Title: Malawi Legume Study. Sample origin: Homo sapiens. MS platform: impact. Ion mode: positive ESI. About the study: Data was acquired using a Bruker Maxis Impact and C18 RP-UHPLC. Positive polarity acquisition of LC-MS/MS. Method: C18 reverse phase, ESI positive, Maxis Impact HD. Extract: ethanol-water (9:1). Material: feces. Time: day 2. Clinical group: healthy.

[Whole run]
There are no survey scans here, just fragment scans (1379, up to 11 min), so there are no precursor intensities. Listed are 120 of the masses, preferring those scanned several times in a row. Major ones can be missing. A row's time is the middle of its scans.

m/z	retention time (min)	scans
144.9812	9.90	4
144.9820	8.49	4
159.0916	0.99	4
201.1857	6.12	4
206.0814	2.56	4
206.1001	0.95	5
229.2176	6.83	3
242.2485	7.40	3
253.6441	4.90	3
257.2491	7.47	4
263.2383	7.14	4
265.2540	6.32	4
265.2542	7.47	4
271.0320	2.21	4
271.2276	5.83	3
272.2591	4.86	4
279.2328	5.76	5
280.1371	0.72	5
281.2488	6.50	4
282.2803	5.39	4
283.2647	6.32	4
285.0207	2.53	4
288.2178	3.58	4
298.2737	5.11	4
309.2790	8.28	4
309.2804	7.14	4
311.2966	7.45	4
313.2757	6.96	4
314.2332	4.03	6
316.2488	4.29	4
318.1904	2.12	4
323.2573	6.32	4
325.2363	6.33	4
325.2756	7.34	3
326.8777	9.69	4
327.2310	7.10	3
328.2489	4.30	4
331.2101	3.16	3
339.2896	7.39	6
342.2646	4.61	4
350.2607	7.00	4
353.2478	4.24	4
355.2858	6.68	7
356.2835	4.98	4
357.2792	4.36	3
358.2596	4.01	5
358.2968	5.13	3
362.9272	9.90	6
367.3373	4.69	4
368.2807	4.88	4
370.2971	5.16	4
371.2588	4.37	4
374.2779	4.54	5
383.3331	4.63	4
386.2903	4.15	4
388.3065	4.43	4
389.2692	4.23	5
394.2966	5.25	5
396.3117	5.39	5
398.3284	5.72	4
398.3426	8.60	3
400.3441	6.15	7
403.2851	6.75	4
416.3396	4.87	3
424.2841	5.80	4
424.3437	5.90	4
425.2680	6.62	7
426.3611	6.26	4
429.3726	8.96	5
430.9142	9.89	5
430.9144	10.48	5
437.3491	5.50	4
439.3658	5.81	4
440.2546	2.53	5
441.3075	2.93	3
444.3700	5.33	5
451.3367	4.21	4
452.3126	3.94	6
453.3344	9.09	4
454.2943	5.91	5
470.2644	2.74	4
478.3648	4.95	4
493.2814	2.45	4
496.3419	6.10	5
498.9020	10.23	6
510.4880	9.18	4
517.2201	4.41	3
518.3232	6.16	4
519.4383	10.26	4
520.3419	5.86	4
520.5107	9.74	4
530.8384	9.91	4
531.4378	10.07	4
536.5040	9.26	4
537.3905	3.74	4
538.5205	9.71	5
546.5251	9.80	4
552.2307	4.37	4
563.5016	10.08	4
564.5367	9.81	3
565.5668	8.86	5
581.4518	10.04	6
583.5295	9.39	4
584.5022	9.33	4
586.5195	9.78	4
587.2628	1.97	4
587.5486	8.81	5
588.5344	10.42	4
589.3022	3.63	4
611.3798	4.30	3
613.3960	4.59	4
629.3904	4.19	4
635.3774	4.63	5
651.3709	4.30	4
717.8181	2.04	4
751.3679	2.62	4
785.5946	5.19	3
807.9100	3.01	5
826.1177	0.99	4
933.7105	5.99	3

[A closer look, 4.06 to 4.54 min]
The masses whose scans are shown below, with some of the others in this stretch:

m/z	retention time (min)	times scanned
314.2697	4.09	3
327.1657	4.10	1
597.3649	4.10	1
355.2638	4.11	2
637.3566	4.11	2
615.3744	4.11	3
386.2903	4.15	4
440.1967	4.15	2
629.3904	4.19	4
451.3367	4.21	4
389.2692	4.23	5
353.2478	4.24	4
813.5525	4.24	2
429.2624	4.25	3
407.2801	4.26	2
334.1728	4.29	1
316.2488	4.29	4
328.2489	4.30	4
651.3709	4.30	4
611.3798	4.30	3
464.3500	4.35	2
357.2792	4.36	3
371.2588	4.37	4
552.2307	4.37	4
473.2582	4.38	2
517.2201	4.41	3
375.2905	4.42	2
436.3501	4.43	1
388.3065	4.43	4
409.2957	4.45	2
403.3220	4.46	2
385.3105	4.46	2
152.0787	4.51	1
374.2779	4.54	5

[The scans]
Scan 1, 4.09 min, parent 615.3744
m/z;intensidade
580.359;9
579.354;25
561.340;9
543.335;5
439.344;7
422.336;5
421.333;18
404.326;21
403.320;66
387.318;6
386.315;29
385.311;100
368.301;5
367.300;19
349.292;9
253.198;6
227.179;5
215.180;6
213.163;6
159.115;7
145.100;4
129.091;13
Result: C32H55O11+; most likely C32H54O11 as [M+H]+. No structure assigned. (p = 0.97). Likely class: Steroids and steroid derivatives.
Peak assignments: m/z 579.354 C32H51O9+ loss of 2 H2O | m/z 561.340 C32H49O8+ loss of 3 H2O | m/z 543.335 C32H47O7+ | m/z 439.344 C26H47O5+ | m/z 421.333 C26H45O4+ | m/z 403.320 C26H43O3+ | m/z 385.311 C26H41O2+ | m/z 349.292 C19H41O5+ | m/z 227.179 C17H23+ | m/z 215.180 C16H23+ | m/z 213.163 C16H21+ | m/z 145.100 C11H13+ | m/z 129.091 C7H13O2+

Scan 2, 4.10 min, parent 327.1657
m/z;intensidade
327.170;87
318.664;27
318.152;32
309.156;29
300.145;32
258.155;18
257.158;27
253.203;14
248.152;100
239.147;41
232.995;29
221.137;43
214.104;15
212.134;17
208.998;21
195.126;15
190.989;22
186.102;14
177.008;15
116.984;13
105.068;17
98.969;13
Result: Formula candidates: C14H23N4O5+, score 0.08.

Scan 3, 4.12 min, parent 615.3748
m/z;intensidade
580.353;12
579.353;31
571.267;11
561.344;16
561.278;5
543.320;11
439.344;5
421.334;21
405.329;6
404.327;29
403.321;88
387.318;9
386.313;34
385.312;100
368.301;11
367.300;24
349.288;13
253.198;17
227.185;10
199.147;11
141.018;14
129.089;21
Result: C32H55O11+; most likely C32H54O11 as [M+H]+. No structure assigned. (p = 0.96). Likely class: Steroids and steroid derivatives.
Peak assignments: m/z 579.353 C32H51O9+ loss of 2 H2O | m/z 561.344 C32H49O8+ loss of 3 H2O | m/z 543.320 C28H47O10+ loss of C4H8O | m/z 439.344 C26H47O5+ | m/z 421.334 C26H45O4+ | m/z 403.321 C26H43O3+ | m/z 385.312 C26H41O2+ | m/z 199.147 C15H19+ | m/z 141.018 C6H5O4+

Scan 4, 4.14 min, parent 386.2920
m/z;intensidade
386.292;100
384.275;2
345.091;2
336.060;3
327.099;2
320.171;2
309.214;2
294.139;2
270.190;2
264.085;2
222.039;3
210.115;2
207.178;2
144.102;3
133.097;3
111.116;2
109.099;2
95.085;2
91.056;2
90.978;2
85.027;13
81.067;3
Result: [M+H]+ of CAR 14:1;O, C21H39NO5 (rule-based lipid annotation).
Peak assignments: m/z 386.292 precursor | m/z 144.102 C7H14NO2+ | m/z 111.116 C8H15+ | m/z 95.085 C7H11+ | m/z 85.027 C4H5O2+

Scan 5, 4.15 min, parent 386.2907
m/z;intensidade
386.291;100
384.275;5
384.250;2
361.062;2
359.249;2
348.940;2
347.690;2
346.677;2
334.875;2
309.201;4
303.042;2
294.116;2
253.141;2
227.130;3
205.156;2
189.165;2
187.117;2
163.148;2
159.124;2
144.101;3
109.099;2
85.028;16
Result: acylcarnitine; CAR 14:1;O; C21H39NO5; [M+H]+.
Peak assignments: m/z 386.291 precursor | m/z 189.165 C14H21+ | m/z 163.148 C12H19+ | m/z 144.101 C7H14NO2+ | m/z 85.028 C4H5O2+

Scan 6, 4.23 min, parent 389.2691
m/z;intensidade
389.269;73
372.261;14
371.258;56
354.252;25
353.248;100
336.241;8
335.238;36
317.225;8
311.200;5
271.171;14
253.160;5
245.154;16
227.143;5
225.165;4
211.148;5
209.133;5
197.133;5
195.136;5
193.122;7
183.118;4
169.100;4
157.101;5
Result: Composition C24H37O4+; not identified further. (p = 1.00). Likely class: Steroids and steroid derivatives. May be an in-source fragment.
Peak assignments: m/z 389.269 precursor | m/z 371.258 C24H35O3+ loss of H2O | m/z 353.248 C24H33O2+ loss of 2 H2O | m/z 335.238 C24H31O+ loss of 3 H2O | m/z 317.225 C24H29+ | m/z 311.200 C21H27O2+ | m/z 271.171 C18H23O2+ | m/z 245.154 C16H21O2+ | m/z 227.143 C16H19O+ | m/z 225.165 C17H21+ | m/z 211.148 C16H19+ | m/z 209.133 C16H17+ | m/z 197.133 C15H17+ | m/z 195.136 C12H19O2+ | m/z 193.122 C12H17O2+ | m/z 183.118 C14H15+ | m/z 157.101 C12H13+

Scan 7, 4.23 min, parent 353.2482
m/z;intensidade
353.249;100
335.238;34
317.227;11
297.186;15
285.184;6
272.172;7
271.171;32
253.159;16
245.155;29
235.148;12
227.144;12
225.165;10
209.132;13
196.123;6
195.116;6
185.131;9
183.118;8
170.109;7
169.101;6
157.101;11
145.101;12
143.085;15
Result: Composition C24H33O2+; not identified further. (p = 1.00). Likely class: Steroids and steroid derivatives. May be an in-source fragment.
Peak assignments: m/z 353.249 precursor | m/z 335.238 C24H31O+ loss of H2O | m/z 317.227 C24H29+ loss of 2 H2O | m/z 297.186 C20H25O2+ loss of C4H8 | m/z 285.184 C19H25O2+ loss of C5H8 | m/z 271.171 C18H23O2+ loss of C6H10 | m/z 253.159 C18H21O+ | m/z 245.155 C16H21O2+ | m/z 235.148 C18H19+ | m/z 227.144 C16H19O+ | m/z 225.165 C17H21+ | m/z 209.132 C16H17+ | m/z 195.116 C15H15+ | m/z 185.131 C14H17+ | m/z 183.118 C14H15+ | m/z 169.101 C13H13+ | m/z 157.101 C12H13+ | m/z 145.101 C11H13+ | m/z 143.085 C11H11+

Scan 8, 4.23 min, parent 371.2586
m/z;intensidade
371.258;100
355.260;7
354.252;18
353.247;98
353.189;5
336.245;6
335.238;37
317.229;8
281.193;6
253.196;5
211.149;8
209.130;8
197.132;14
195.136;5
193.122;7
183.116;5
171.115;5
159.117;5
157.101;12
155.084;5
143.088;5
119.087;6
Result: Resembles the [M+H-H2O]+ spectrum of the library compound (CC(CCC(=O)O)C1CCC2C3CC(=O)C4CC(O)CCC4(C)C3CCC12C, m/z 373.2737); the precursor differs by -H2. 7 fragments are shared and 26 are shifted. Ion formula C24H35O3+. The formula is firmer than the structure.
Peak assignments: m/z 371.258 precursor | m/z 353.247 C24H33O2+ loss of H2O | m/z 335.238 C24H31O+ loss of 2 H2O | m/z 317.229 C24H29+ loss of 3 H2O | m/z 211.149 C16H19+ | m/z 197.132 C15H17+ | m/z 183.116 C14H15+ | m/z 159.117 C12H15+ | m/z 157.101 C12H13+ | m/z 155.084 C12H11+ | m/z 119.087 C9H11+

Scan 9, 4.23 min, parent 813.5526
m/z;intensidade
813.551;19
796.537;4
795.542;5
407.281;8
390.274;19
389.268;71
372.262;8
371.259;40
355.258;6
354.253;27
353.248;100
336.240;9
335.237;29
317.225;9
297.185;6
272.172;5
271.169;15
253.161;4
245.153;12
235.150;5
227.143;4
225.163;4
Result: Composition C48H77O10+; not identified further. (p = 1.00). Likely class: Steroids and steroid derivatives.
Peak assignments: m/z 813.551 precursor | m/z 795.542 C48H75O9+ loss of H2O | m/z 407.281 C24H39O5+ | m/z 389.268 C24H37O4+ | m/z 371.259 C24H35O3+ | m/z 353.248 C24H33O2+ | m/z 335.237 C24H31O+ | m/z 317.225 C24H29+ | m/z 297.185 C20H25O2+ | m/z 271.169 C18H23O2+ | m/z 245.153 C16H21O2+ | m/z 235.150 C18H19+ | m/z 227.143 C16H19O+

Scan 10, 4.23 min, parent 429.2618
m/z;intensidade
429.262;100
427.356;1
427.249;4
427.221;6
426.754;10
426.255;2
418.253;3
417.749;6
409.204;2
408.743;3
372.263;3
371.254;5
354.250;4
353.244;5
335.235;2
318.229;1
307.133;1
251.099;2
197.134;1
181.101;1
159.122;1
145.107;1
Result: Composition C24H38NaO5+; not identified further.

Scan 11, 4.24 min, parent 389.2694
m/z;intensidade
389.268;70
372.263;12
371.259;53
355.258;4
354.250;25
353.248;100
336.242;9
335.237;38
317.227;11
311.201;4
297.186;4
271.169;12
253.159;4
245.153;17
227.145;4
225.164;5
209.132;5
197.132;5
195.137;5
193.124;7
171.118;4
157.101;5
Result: Composition C24H37O4+; not identified further. (p = 1.00). Likely class: Steroids and steroid derivatives. May be an in-source fragment.
Peak assignments: m/z 389.268 precursor | m/z 371.259 C24H35O3+ loss of H2O | m/z 353.248 C24H33O2+ loss of 2 H2O | m/z 335.237 C24H31O+ loss of 3 H2O | m/z 317.227 C24H29+ | m/z 311.201 C21H27O2+ | m/z 271.169 C18H23O2+ | m/z 245.153 C16H21O2+ | m/z 227.145 C16H19O+ | m/z 225.164 C17H21+ | m/z 209.132 C16H17+ | m/z 197.132 C15H17+ | m/z 195.137 C12H19O2+ | m/z 157.101 C12H13+

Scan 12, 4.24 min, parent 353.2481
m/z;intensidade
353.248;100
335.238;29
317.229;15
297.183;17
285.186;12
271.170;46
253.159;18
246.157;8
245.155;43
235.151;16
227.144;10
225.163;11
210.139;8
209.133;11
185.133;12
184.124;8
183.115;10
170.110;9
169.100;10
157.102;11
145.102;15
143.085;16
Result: Composition C24H33O2+; not identified further. (p = 1.00). Likely class: Steroids and steroid derivatives. May be an in-source fragment.
Peak assignments: m/z 353.248 precursor | m/z 335.238 C24H31O+ loss of H2O | m/z 317.229 C24H29+ loss of 2 H2O | m/z 297.183 C20H25O2+ loss of C4H8 | m/z 285.186 C19H25O2+ loss of C5H8 | m/z 271.170 C18H23O2+ loss of C6H10 | m/z 253.159 C18H21O+ | m/z 245.155 C16H21O2+ | m/z 227.144 C16H19O+ | m/z 225.163 C17H21+ | m/z 209.133 C16H17+ | m/z 185.133 C14H17+ | m/z 183.115 C14H15+ | m/z 169.100 C13H13+ | m/z 157.102 C12H13+ | m/z 145.102 C11H13+ | m/z 143.085 C11H11+

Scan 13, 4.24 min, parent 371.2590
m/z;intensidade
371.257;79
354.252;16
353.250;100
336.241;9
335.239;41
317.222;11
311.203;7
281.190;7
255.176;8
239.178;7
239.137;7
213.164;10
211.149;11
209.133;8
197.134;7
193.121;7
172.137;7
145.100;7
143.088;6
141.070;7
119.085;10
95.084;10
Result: Composition C24H35O3+; not identified further. (p = 1.00). Likely class: Steroids and steroid derivatives. May be an in-source fragment.
Peak assignments: m/z 371.257 precursor | m/z 353.250 C24H33O2+ loss of H2O | m/z 335.239 C24H31O+ loss of 2 H2O | m/z 311.203 C21H27O2+ loss of C3H8O | m/z 281.190 C20H25O+ loss of C4H10O2 | m/z 255.176 C18H23O+ | m/z 239.178 C18H23+ | m/z 213.164 C16H21+ | m/z 211.149 C16H19+ | m/z 209.133 C16H17+ | m/z 197.134 C15H17+ | m/z 193.121 C12H17O2+ | m/z 145.100 C11H13+ | m/z 141.070 C11H9+ | m/z 119.085 C9H11+

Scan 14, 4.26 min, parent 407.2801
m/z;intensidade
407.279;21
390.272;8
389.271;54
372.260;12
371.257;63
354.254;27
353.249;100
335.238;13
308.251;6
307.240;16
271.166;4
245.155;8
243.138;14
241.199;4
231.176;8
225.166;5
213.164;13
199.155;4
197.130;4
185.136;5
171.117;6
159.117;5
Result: C24H38O5, [M+H]+: 3-alpha-7-beta-12-keto or an isomer (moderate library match). CC(CCC(=O)O)C1CCC2C3C(O)CC4CC(O)CCC4(C)C3CC(=O)C12C. (Lipids and lipid-like molecules / Steroids and steroid derivatives).
Peak assignments: m/z 407.279 precursor | m/z 389.271 C24H37O4+ loss of H2O | m/z 371.257 C24H35O3+ loss of 2 H2O | m/z 353.249 C24H33O2+ loss of 3 H2O | m/z 335.238 C24H31O+ | m/z 307.240 C23H31+ | m/z 245.155 C16H21O2+ | m/z 231.176 C16H23O+ | m/z 213.164 C16H21+ | m/z 171.117 C13H15+ | m/z 159.117 C12H15+

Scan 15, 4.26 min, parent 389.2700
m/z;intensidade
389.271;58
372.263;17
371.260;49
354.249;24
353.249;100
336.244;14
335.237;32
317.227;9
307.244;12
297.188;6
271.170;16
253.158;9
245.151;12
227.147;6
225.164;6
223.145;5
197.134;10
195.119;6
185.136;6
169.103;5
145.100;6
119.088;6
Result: Comes out with scan 14, and together they fit one molecule, C24H38O5, as [M+H]+ there and [M+H-H2O]+ here. The ion is then C24H37O4+.
Peak assignments: m/z 389.271 precursor | m/z 371.260 C24H35O3+ loss of H2O | m/z 353.249 C24H33O2+ loss of 2 H2O | m/z 335.237 C24H31O+ loss of 3 H2O | m/z 317.227 C24H29+ | m/z 307.244 C23H31+ | m/z 271.170 C18H23O2+ | m/z 245.151 C16H21O2+ | m/z 225.164 C17H21+ | m/z 197.134 C15H17+ | m/z 145.100 C11H13+

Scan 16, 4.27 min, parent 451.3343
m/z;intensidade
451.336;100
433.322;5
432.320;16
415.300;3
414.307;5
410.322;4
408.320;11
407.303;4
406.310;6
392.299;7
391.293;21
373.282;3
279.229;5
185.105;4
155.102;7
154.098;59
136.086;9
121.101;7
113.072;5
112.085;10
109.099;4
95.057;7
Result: Small ions: 121.101 C9H13+, 113.072 C5H9N2O+.

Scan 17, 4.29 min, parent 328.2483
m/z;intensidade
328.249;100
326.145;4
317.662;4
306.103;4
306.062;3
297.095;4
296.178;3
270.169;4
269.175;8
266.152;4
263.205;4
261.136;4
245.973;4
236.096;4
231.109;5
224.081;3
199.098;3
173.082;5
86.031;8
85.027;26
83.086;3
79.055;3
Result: Tentative composition C18H34NO4+.

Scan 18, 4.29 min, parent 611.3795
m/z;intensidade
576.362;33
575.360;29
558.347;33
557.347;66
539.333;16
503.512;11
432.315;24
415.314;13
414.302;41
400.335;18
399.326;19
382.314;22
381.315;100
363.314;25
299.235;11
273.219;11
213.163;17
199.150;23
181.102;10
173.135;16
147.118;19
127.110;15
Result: Tentative composition C33H55O10+. (p = 0.80).
Peak assignments: m/z 575.360 C33H51O8+ loss of 2 H2O | m/z 557.347 C33H49O7+ loss of 3 H2O | m/z 539.333 C33H47O6+ | m/z 399.326 C27H43O2+ | m/z 381.315 C27H41O+ | m/z 299.235 C21H31O+ | m/z 273.219 C19H29O+ | m/z 213.163 C16H21+ | m/z 199.150 C15H19+ | m/z 181.102 C14H13+ | m/z 147.118 C11H15+

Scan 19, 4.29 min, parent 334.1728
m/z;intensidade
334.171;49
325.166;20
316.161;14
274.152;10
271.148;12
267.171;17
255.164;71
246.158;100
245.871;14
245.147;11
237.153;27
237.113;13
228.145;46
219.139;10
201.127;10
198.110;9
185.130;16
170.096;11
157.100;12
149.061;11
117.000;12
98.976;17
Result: Precursor loses H2O to 316.161, C2H4O2 to 274.152.

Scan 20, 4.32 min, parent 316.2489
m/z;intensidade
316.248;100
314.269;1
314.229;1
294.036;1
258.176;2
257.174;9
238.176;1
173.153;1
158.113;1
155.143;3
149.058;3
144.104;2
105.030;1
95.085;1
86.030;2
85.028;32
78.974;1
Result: Composition C17H34NO4+; not identified further. (p = 1.00). Likely class: Fatty Acyls.
Peak assignments: m/z 316.248 precursor | m/z 257.174 C14H25O4+ loss of C3H9N | m/z 155.143 C10H19O+ | m/z 149.058 C9H9O2+ | m/z 85.028 C4H5O2+

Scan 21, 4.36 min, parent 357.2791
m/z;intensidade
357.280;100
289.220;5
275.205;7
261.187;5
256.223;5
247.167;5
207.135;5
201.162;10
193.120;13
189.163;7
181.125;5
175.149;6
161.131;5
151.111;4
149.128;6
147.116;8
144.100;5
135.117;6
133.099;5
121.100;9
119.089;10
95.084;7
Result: Composition C24H37O2+; not identified further.

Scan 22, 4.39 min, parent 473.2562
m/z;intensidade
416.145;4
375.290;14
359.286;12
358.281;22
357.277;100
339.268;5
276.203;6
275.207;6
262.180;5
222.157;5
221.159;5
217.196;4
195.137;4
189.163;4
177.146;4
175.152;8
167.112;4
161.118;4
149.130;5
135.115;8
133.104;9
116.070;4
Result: C24H41O7S+; most likely C24H40O7S as [M+H]+. No structure assigned. Some main peaks are unassigned, so the spectrum may be mixed.

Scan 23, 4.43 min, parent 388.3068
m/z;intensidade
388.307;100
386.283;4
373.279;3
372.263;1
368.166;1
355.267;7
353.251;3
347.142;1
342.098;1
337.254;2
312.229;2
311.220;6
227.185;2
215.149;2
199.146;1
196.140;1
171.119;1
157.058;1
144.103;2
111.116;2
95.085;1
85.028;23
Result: Fragments are those of a acylcarnitine. Mass fits CAR 14:0;O, C21H41NO5, as [M+H]+.
Peak assignments: m/z 388.307 precursor | m/z 311.220 C18H31O4+ | m/z 199.146 C15H19+ | m/z 111.116 C8H15+ | m/z 95.085 C7H11+ | m/z 85.028 C4H5O2+

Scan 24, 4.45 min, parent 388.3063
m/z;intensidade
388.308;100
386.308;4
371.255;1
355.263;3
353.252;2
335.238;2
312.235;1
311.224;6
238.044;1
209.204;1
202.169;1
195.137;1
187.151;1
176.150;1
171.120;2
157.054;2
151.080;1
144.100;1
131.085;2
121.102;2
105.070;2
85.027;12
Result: Tentative composition C21H42NO5+.

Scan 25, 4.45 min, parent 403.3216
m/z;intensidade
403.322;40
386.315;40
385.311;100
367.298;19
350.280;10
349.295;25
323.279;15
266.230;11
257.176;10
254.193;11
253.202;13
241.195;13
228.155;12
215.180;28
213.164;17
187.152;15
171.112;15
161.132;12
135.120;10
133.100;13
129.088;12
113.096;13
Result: Tentative composition C26H43O3+. (p = 0.88).
Peak assignments: m/z 403.322 precursor | m/z 385.311 C26H41O2+ loss of H2O | m/z 367.298 C26H39O+ loss of 2 H2O | m/z 241.195 C18H25+ | m/z 215.180 C16H23+ | m/z 213.164 C16H21+ | m/z 161.132 C12H17+ | m/z 133.100 C10H13+ | m/z 113.096 C7H13O+

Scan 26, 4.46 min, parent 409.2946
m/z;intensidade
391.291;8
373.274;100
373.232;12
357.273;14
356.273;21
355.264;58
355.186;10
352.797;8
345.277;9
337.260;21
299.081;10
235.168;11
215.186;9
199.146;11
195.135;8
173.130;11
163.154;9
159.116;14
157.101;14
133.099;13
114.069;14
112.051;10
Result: Tentative composition C24H41O5+. (p = 0.89). Likely class: Steroids and steroid derivatives.
Peak assignments: m/z 373.274 C24H37O3+ loss of 2 H2O | m/z 355.264 C24H35O2+ loss of 3 H2O | m/z 345.277 C23H37O2+ loss of CH2O2 + H2O | m/z 235.168 C15H23O2+ | m/z 199.146 C15H19+ | m/z 159.116 C12H15+ | m/z 157.101 C12H13+

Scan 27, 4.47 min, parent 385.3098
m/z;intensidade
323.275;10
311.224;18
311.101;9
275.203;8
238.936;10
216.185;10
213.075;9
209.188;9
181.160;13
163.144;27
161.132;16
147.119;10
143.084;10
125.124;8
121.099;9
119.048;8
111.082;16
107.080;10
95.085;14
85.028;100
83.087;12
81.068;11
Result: Tentative composition C26H41O2+. This scan alone may not settle the call. (p = 0.85).
Peak assignments: m/z 323.275 C24H35+ loss of C2H6O2 | m/z 181.160 C12H21O+ | m/z 161.132 C12H17+ | m/z 143.084 C11H11+ | m/z 119.048 C8H7O+ | m/z 111.082 C7H11O+ | m/z 95.085 C7H11+ | m/z 85.028 C4H5O2+
Ranked candidates for C26H40O2 [M+H]+: CC(=O)C=CCC(C)C1CCC2C3CC=C4CC(O)CCC4(C)C3CCC12C, p=0.07 | C=CC1CCC2C(CC3C4CCC5C(C)(C)C(O)CCC56CC46CCC23C)O1, p=0.06 | something else, p=0.87

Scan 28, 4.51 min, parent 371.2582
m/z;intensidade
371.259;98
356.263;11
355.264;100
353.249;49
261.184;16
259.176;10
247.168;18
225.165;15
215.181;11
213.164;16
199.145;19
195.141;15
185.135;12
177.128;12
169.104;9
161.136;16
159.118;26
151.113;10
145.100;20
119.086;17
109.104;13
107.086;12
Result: Composition C24H35O3+; not identified further.

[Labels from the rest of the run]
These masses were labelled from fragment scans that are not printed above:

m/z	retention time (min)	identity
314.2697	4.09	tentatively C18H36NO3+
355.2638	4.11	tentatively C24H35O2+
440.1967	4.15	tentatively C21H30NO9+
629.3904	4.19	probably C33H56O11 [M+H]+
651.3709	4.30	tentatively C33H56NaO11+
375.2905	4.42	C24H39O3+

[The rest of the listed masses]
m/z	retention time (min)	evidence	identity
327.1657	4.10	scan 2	unknown
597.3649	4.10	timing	probably [M+H-H2O]+ of the molecule that gives 615.3744 (C32H54O11)
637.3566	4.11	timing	probably [M+Na]+ of the molecule that gives 615.3744 (C32H54O11)
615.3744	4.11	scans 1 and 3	probably C32H54O11 [M+H]+
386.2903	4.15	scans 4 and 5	CAR 14:1;O, C21H39NO5 [M+H]+
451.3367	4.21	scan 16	unknown
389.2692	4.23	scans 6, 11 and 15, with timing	probably [M+H-H2O]+ of the molecule that gives 407.2801 (tentatively 3-alpha-7-beta-12-keto or an isomer)
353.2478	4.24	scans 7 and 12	C24H33O2+
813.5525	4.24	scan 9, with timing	probably [2M+H]+ of the molecule that gives 407.2801 (tentatively 3-alpha-7-beta-12-keto or an isomer)
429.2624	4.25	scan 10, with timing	probably [M+Na]+ of the molecule that gives 407.2801 (tentatively 3-alpha-7-beta-12-keto or an isomer)
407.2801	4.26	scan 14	tentatively 3-alpha-7-beta-12-keto or an isomer, C24H38O5 [M+H]+
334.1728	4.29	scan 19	unknown
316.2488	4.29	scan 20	C17H34NO4+
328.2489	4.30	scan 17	tentatively C18H34NO4+
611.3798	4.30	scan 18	tentatively C33H55O10+
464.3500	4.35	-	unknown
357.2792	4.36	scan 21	probably C24H37O2+
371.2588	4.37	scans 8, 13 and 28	C24H35O3+
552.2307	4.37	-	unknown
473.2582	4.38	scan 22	probably C24H40O7S [M+H]+ (the spectrum may be mixed)
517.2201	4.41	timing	probably [M+2Na-H]+ of the molecule that gives 473.2582 (C24H40O7S)
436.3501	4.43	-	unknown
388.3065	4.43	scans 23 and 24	CAR 14:0;O, C21H41NO5 [M+H]+
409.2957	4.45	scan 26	tentatively C24H41O5+
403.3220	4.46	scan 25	tentatively C26H43O3+
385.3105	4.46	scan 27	tentatively C26H41O2+
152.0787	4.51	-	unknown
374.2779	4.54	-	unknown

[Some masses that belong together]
- At 4.11 min, 3 masses probably come from one molecule, C32H54O11: 615.3744 [M+H]+, 637.3566 [M+Na]+ and 597.3649 [M+H-H2O]+.
- At 4.26 min, 4 masses probably come from one molecule, tentatively 3-alpha-7-beta-12-keto or an isomer (C24H38O5): 407.2801 [M+H]+, 429.2624 [M+Na]+, 389.2692 [M+H-H2O]+ and 813.5525 [2M+H]+.
- At 4.38 min, 2 masses probably come from one molecule, C24H40O7S: 473.2582 [M+H]+ and 517.2201 [M+2Na-H]+.